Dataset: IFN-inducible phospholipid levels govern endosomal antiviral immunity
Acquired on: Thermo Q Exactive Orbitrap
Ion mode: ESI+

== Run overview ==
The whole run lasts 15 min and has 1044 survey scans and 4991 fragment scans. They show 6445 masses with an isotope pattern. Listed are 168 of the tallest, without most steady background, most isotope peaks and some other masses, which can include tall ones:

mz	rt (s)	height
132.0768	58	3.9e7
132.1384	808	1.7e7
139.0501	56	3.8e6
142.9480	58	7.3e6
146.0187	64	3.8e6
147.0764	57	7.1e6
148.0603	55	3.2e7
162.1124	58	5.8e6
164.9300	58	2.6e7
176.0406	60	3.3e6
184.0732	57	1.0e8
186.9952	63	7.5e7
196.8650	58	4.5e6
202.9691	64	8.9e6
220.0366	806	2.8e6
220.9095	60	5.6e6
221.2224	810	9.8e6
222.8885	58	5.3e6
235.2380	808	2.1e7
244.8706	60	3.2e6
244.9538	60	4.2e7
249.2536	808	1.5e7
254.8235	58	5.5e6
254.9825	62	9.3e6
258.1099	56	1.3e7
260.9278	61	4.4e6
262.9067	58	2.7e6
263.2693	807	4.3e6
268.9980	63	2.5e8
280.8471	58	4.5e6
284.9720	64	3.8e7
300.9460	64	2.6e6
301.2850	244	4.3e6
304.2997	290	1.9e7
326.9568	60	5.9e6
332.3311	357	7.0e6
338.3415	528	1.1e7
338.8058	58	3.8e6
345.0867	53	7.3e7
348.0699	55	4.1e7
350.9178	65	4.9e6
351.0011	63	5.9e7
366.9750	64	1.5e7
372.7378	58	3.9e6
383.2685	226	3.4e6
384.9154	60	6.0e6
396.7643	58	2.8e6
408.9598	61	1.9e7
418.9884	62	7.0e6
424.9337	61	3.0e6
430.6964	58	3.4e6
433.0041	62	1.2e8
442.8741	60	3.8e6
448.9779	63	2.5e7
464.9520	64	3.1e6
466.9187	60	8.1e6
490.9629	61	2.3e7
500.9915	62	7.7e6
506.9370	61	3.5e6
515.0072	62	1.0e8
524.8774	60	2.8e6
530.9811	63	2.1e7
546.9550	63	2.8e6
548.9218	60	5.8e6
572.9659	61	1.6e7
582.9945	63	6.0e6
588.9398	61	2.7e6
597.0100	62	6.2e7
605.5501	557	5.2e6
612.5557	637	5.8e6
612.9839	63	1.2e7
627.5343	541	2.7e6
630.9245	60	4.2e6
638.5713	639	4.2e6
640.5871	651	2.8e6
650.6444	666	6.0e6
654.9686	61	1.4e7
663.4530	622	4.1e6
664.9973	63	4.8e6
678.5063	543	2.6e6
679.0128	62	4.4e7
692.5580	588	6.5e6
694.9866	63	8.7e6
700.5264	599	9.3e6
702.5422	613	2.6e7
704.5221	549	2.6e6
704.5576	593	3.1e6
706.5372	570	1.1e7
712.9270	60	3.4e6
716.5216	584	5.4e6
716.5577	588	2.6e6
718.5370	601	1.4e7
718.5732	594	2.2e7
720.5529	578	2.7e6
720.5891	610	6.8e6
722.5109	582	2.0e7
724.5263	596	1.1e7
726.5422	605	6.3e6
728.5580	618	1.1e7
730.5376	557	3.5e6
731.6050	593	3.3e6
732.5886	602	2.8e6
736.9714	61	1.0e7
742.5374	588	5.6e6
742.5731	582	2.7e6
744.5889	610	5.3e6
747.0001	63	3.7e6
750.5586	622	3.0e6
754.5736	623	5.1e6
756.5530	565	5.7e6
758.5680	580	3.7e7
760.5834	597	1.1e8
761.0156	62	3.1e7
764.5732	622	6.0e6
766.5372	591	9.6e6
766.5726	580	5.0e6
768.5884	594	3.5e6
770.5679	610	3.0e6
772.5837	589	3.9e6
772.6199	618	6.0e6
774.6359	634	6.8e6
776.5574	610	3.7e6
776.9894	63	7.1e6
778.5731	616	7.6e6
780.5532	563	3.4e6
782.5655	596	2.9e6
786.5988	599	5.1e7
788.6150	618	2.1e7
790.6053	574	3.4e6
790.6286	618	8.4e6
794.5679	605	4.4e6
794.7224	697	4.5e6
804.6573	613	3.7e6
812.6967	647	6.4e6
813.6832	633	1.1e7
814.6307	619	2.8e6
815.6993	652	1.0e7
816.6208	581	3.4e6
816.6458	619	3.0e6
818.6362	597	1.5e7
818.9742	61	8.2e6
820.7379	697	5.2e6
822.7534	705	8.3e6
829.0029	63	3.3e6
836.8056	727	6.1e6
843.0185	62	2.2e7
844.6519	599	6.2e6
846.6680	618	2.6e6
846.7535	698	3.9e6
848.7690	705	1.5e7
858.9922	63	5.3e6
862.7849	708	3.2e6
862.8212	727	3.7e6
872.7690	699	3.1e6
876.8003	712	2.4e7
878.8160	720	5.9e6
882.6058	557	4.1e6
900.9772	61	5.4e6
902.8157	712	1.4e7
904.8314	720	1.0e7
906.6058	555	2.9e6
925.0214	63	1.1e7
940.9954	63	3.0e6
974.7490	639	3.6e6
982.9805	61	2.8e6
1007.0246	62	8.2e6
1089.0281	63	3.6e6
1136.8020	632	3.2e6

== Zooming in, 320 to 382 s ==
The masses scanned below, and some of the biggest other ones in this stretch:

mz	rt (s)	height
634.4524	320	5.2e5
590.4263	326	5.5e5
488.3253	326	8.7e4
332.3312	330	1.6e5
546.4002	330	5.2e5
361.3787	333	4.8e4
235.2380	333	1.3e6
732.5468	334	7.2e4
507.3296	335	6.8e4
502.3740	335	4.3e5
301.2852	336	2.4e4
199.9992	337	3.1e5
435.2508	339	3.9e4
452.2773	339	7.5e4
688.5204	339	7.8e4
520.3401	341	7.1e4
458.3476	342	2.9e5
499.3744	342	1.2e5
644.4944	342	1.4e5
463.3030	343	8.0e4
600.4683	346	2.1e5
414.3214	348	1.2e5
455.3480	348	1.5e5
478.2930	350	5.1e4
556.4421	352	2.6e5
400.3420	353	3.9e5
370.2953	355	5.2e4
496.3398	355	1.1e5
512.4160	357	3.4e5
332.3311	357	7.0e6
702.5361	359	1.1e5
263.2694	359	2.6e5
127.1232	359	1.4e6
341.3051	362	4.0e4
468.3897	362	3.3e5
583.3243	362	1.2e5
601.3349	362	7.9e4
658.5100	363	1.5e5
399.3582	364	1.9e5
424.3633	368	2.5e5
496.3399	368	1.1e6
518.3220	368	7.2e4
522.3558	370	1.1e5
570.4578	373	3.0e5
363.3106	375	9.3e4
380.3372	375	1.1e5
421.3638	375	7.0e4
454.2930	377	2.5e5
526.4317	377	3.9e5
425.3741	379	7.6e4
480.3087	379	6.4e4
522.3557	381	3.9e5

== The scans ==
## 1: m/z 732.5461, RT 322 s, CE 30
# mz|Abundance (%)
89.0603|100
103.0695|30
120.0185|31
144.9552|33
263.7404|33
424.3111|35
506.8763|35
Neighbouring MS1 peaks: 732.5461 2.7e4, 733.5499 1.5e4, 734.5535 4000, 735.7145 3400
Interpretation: Tentative composition C36H78NO13+. Some main peaks are unassigned, so the spectrum may be mixed.

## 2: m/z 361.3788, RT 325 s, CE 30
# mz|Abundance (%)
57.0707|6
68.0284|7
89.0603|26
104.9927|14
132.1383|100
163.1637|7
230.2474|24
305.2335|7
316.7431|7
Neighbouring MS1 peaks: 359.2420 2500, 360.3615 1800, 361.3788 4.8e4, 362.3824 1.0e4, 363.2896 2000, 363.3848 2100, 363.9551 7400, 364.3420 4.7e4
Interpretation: Fragments with one fitting formula: 132.1383 C7H18NO+, 89.0603 C4H9O2+.

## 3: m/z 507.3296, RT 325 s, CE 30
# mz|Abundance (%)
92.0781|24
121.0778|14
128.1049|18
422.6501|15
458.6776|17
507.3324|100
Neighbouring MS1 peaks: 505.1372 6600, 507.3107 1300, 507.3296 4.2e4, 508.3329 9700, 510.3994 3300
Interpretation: Ion formula C27H48NaO7+; adduct and structure open. Another ion of the same compound would help confirm this.

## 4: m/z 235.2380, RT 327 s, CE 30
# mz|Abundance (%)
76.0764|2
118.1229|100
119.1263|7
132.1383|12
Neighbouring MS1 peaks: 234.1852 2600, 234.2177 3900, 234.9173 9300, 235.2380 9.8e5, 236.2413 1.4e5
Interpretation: Tentative composition C12H31N2O2+. This spectrum alone may not be enough to confirm it. Estimated probability 0.67.
Fragment ions: 132.1383 C7H18NO+; 118.1229 C6H16NO+

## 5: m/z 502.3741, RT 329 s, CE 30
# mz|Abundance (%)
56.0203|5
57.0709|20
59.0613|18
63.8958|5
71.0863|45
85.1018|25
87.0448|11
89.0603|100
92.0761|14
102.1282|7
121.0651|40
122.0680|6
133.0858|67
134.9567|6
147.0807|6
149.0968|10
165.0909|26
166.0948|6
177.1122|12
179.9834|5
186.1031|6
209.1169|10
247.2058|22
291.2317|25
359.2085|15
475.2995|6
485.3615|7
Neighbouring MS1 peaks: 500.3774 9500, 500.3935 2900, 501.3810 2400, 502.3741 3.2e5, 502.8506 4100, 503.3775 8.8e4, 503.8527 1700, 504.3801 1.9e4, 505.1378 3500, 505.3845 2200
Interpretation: Likely formula C27H48O7 ([M+NH4]+, ion C27H52NO7+). Estimated probability 0.94.
Fragment ions: 359.2085 C18H31O7+; 247.2058 C17H27O+; 165.0909 C10H13O2+; 149.0968 C10H13O+; 147.0807 C10H11O+; 121.0651 C8H9O+; 87.0448 C4H7O2+; 85.1018 C6H13+; 71.0863 C5H11+; 57.0709 C4H9+
Possible structures for C27H48O7 [M+NH4]+ (probability): CCCCCCC(C)(C)c1ccc(OCCOCCOCCOCCOCCOCCO)cc1 0.21; CCCCCCCCCc1ccc(OCCOCCOCCOCCOCCOCCO)cc1 0.14; not listed 0.65

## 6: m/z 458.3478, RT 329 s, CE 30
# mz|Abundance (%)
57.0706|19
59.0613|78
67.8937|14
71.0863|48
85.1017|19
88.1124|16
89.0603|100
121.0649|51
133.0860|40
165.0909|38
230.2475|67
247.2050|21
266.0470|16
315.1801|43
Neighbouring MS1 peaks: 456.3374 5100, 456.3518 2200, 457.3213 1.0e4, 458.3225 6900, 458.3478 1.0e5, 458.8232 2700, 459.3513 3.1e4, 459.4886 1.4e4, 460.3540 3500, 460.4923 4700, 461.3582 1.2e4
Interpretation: Tentatively CCCCCCCCCc1ccc(OCCOCCOCCOCCOCCO)cc1 or a related isomer (C25H44O6, [M+NH4]+). Estimated probability 0.51.
Fragment ions: 165.0909 C10H13O2+; 121.0649 C8H9O+; 85.1017 C6H13+; 71.0863 C5H11+; 57.0706 C4H9+
Possible structures for C25H44O6 [M+NH4]+ (probability): CCCCCCCCCc1ccc(OCCOCCOCCOCCOCCO)cc1 0.16; CCCCCCC(C)(C)c1ccc(OCCOCCOCCOCCOCCO)cc1 0.13; not listed 0.71

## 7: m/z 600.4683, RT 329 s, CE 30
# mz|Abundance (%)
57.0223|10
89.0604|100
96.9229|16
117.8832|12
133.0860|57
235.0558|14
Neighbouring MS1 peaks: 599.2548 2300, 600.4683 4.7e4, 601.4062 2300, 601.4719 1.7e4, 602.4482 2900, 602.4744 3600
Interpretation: Tentatively Polidocanol, CCCCCCCCCCCCOCCOCCOCCOCCOCCOCCOCCOCCOCCO or a related isomer (C30H62O10, [M+NH4]+). Estimated probability 0.61.
Fragment ions: 133.0860 C6H13O3+; 89.0604 C4H9O2+

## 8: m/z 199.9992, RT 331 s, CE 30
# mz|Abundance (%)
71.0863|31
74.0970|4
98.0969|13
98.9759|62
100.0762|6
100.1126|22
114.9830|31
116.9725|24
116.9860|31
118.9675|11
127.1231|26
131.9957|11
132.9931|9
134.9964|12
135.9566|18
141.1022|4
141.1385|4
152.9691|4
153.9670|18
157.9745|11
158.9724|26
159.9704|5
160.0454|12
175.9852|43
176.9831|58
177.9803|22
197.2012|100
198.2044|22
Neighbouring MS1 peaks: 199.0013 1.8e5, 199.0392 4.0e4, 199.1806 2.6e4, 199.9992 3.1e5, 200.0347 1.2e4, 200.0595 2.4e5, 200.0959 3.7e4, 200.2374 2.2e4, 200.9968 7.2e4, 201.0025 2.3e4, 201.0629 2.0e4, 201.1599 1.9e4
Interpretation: Reads as inorganic or metal-containing ion. A better scan would help confirm this. Estimated probability 0.78. The spectrum may be mixed.

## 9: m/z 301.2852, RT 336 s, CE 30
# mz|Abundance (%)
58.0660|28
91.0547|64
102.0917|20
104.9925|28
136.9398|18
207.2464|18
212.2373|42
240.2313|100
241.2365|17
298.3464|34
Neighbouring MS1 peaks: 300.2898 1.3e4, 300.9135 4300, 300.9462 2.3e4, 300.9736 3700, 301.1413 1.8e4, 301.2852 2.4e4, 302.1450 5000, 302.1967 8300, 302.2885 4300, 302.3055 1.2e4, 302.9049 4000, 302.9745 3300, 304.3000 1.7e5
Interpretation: Fragments with one fitting formula: 102.0917 C5H12NO+, 91.0547 C7H7+. The spectrum may be mixed.

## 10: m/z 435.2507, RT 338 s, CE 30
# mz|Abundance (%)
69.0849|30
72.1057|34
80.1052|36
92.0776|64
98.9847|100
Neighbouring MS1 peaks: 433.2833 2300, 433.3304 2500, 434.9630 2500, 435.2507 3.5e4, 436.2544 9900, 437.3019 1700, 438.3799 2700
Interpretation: Ion formula C23H40KO5+; adduct and structure open. Another ion of the same compound would help confirm this. Some main peaks are unassigned, so the spectrum may be mixed.

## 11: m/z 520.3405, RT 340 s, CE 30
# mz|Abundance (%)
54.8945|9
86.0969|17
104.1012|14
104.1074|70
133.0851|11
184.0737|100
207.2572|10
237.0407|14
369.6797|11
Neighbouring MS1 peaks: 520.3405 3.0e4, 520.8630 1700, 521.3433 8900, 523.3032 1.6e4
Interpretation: lysophosphatidylcholine; LPC 18:2; C26H50NO7P; [M+H]+.
Fragment ions: 184.0737 C5H15NO4P+; 104.1074 C5H14NO+; 86.0969 C5H12N+

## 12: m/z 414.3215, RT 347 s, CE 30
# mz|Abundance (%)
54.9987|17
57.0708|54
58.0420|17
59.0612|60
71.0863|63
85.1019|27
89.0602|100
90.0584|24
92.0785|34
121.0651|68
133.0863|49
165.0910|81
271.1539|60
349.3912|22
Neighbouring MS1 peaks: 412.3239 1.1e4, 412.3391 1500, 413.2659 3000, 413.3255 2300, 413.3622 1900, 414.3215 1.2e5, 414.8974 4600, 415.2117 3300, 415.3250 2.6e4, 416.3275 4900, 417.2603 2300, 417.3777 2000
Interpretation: Likely formula C23H40O5 ([M+NH4]+, ion C23H44NO5+). Estimated probability 0.97.
Fragment ions: 165.0910 C10H13O2+; 121.0651 C8H9O+; 85.1019 C6H13+; 71.0863 C5H11+; 57.0708 C4H9+

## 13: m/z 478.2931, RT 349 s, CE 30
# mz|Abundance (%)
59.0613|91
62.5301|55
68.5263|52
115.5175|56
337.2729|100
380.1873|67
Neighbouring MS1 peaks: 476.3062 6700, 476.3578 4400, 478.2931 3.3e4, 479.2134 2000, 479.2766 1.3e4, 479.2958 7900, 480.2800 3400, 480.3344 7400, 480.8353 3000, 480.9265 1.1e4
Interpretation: Tentative composition C23H45NO7P+. A better scan would help confirm this. Some main peaks are unassigned, so the spectrum may be mixed.

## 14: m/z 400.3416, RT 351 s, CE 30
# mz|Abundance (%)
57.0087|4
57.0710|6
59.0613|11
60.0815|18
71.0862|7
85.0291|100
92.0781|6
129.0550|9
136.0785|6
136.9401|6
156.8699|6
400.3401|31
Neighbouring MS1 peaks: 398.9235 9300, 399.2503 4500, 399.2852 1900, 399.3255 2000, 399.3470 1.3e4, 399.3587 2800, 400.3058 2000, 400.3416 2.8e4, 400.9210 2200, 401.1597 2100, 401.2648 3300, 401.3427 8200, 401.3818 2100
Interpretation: Ion formula C23H46NO4+; adduct and structure open. Estimated probability 1.00.
Fragment ions: 400.3401 precursor; 129.0550 C6H9O3+; 85.0291 C4H5O2+; 71.0862 C5H11+; 60.0815 C3H10N+; 57.0710 C4H9+

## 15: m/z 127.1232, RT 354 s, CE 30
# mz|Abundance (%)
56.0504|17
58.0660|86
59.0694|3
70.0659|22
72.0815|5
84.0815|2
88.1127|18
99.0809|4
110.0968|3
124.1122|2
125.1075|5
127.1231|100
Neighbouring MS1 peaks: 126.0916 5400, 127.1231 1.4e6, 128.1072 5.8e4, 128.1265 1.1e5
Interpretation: Likely formula C7H14N2 ([M+H]+, ion C7H15N2+). Estimated probability 0.71.
Fragment ions: 127.1231 precursor; 88.1127 C5H14N+ (loss of C2HN); 72.0815 C4H10N+ (loss of C3H5N); 70.0659 C4H8N+ (loss of C3H7N); 58.0660 C3H8N+ (loss of C4H7N); 56.0504 C3H6N+ (loss of C4H9N)

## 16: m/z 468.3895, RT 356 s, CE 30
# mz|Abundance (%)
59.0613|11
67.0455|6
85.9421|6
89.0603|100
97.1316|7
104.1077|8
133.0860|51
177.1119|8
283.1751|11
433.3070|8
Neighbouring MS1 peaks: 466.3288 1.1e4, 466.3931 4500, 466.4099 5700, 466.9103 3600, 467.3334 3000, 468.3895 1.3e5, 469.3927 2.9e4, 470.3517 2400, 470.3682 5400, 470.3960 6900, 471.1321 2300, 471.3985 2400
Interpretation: Likely formula C24H50O7 ([M+NH4]+, ion C24H54NO7+). Estimated probability 0.95. Class: Organooxygen compounds.
Possible structures for C24H50O7 [M+NH4]+ (probability): Hexaethylene glycol monododecyl ether, CCCCCCCCCCCCOCCOCCOCCOCCOCCOCCO 0.18; CCCCCCCCCCC(C)OCCOCCOCCOCCOCCOCCO (in silico) 0.05; CC(C)CC(C)CC(CC(C)C)OCCOCCOCCOCCOCCOCCO 0.04; not listed 0.73

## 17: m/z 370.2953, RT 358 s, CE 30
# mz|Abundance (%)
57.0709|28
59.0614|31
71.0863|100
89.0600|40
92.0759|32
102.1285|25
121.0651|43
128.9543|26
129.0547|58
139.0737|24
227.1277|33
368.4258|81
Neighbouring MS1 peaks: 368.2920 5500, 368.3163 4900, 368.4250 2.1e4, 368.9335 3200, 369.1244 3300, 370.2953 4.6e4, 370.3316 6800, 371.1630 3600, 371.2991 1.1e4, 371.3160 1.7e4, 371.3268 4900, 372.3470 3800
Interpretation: Ion formula C21H40NO4+; adduct and structure open. Estimated probability 0.99.
Fragment ions: 227.1277 C12H19O4+; 129.0547 C6H9O3+; 121.0651 C8H9O+; 71.0863 C5H11+; 57.0709 C4H9+

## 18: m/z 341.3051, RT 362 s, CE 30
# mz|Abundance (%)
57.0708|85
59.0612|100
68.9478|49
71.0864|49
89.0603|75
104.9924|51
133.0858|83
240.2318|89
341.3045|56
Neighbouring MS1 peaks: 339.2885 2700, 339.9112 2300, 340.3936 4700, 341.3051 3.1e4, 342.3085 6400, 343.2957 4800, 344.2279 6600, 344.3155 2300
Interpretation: Tentative composition C21H41O3+. Possibly formed in the source. Estimated probability 0.68.
Fragment ions: 341.3045 precursor; 71.0864 C5H11+; 57.0708 C4H9+

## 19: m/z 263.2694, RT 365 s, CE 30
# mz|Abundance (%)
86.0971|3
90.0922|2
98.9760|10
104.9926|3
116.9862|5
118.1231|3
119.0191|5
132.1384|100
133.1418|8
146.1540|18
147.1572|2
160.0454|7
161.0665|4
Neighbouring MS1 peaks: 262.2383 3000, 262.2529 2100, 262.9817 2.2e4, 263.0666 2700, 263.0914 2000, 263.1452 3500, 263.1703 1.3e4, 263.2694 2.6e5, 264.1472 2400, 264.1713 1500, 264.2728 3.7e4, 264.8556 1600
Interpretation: Ion formula C14H35N2O2+; adduct and structure open. Estimated probability 0.90. Class: Organonitrogen compounds. Another ion of the same compound would help confirm this.
Fragment ions: 146.1540 C8H20NO+; 132.1384 C7H18NO+

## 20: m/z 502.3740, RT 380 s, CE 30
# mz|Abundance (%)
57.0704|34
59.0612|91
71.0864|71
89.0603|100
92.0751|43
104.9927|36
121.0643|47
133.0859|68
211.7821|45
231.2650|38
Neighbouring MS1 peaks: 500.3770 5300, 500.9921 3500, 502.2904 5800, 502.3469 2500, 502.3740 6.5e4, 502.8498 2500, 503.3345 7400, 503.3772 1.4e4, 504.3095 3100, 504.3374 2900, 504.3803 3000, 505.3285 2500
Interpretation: Tentative composition C27H52NO7+. A better scan would help confirm this.

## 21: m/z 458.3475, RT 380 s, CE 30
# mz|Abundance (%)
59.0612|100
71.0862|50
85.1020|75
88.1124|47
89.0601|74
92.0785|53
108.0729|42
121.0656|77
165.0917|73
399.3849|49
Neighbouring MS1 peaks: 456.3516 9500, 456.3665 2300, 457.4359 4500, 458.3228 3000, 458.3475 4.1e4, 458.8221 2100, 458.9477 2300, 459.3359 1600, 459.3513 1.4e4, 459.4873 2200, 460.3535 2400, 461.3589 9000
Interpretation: Tentative composition C25H48NO6+. Estimated probability 0.66.
Fragment ions: 165.0917 C10H13O2+; 121.0656 C8H9O+; 85.1020 C6H13+; 71.0862 C5H11+

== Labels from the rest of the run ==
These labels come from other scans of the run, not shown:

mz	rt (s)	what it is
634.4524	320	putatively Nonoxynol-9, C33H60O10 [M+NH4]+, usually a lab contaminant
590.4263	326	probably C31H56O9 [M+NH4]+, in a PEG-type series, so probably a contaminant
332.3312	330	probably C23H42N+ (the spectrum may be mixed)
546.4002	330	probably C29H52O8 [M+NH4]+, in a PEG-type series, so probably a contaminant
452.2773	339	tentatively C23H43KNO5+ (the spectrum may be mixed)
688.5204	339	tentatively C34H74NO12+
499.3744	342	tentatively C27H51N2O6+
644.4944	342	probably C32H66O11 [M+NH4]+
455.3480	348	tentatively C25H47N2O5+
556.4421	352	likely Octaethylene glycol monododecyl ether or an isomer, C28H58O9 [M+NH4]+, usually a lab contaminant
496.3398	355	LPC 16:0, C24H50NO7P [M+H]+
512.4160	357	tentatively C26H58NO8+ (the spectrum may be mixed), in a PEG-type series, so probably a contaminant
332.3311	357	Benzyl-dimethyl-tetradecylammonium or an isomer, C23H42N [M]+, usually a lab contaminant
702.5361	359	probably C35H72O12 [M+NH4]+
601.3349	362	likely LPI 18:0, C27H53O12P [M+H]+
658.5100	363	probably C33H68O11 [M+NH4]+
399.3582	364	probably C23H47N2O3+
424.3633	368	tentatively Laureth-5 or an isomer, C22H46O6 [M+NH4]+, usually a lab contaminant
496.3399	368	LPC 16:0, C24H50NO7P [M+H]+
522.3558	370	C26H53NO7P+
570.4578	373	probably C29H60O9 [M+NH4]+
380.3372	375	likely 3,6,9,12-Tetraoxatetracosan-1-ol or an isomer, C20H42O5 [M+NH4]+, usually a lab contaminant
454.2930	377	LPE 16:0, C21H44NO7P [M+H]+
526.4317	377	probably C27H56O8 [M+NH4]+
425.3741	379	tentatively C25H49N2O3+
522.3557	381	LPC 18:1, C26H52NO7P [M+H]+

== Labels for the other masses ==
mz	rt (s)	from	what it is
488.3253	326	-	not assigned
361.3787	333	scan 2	not assigned
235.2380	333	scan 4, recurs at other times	tentatively C12H31N2O2+ (perhaps background, or a peak's tail)
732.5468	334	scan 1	tentatively C36H78NO13+ (the spectrum may be mixed)
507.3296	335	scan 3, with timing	probably [M+Na]+ of the molecule that gives 502.3740 (C27H48O7), in a PEG-type series, so probably a contaminant
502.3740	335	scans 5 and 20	probably C27H48O7 [M+NH4]+, in a PEG-type series, so probably a contaminant
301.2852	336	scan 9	not assigned
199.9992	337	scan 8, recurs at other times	probably an inorganic or metal-containing ion (perhaps background, or a peak's tail)
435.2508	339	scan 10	probably C23H40KO5+ (the spectrum may be mixed)
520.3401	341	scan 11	LPC 18:2, C26H50NO7P [M+H]+
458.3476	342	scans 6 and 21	tentatively CCCCCCCCCc1ccc(OCCOCCOCCOCCOCCO)cc1 or an isomer, C25H44O6 [M+NH4]+, usually a lab contaminant
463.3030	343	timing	probably [M+Na]+ of the molecule that gives 458.3476 (tentatively CCCCCCCCCc1ccc(OCCOCCOCCOCCOCCO)cc1 or an isomer), usually a lab contaminant
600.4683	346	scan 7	tentatively Polidocanol or an isomer, C30H62O10 [M+NH4]+, usually a lab contaminant
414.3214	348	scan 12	probably C23H40O5 [M+NH4]+
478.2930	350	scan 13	tentatively C23H45NO7P+ (the spectrum may be mixed)
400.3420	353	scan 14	C23H46NO4+
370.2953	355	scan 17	C21H40NO4+
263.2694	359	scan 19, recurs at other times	probably C14H35N2O2+ (perhaps background, or a peak's tail)
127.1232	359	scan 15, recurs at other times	probably C7H14N2 [M+H]+ (perhaps background, or a peak's tail)
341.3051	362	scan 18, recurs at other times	tentatively C21H41O3+ (perhaps background, or a peak's tail)
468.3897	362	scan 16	probably C24H50O7 [M+NH4]+, in a PEG-type series, so probably a contaminant
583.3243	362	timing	probably [M+H-H2O]+ of the molecule that gives 601.3349 (likely LPI 18:0)
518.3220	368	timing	probably [M+Na]+ of the molecule that gives 496.3399 (LPC 16:0)
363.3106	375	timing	probably [M+H]+ of the molecule that gives 380.3372 (likely 3,6,9,12-Tetraoxatetracosan-1-ol or an isomer), usually a lab contaminant
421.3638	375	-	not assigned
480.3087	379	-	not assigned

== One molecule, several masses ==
- At 335 s, 2 masses probably come from one molecule, C27H48O7, in a PEG-type series, so probably a contaminant: 502.3740 [M+NH4]+ and 507.3296 [M+Na]+.
- At 342 s, 2 masses probably come from one molecule, tentatively CCCCCCCCCc1ccc(OCCOCCOCCOCCOCCO)cc1 or an isomer (C25H44O6), usually a lab contaminant: 458.3476 [M+NH4]+ and 463.3030 [M+Na]+.
- At 362 s, 2 masses probably come from one molecule, likely LPI 18:0 (C27H53O12P): 601.3349 [M+H]+ and 583.3243 [M+H-H2O]+.
- At 368 s, 2 masses probably come from one molecule, LPC 16:0 (C24H50NO7P): 496.3399 [M+H]+ and 518.3220 [M+Na]+.
- At 375 s, 2 masses probably come from one molecule, likely 3,6,9,12-Tetraoxatetracosan-1-ol or an isomer (C20H42O5), usually a lab contaminant: 380.3372 [M+NH4]+ and 363.3106 [M+H]+.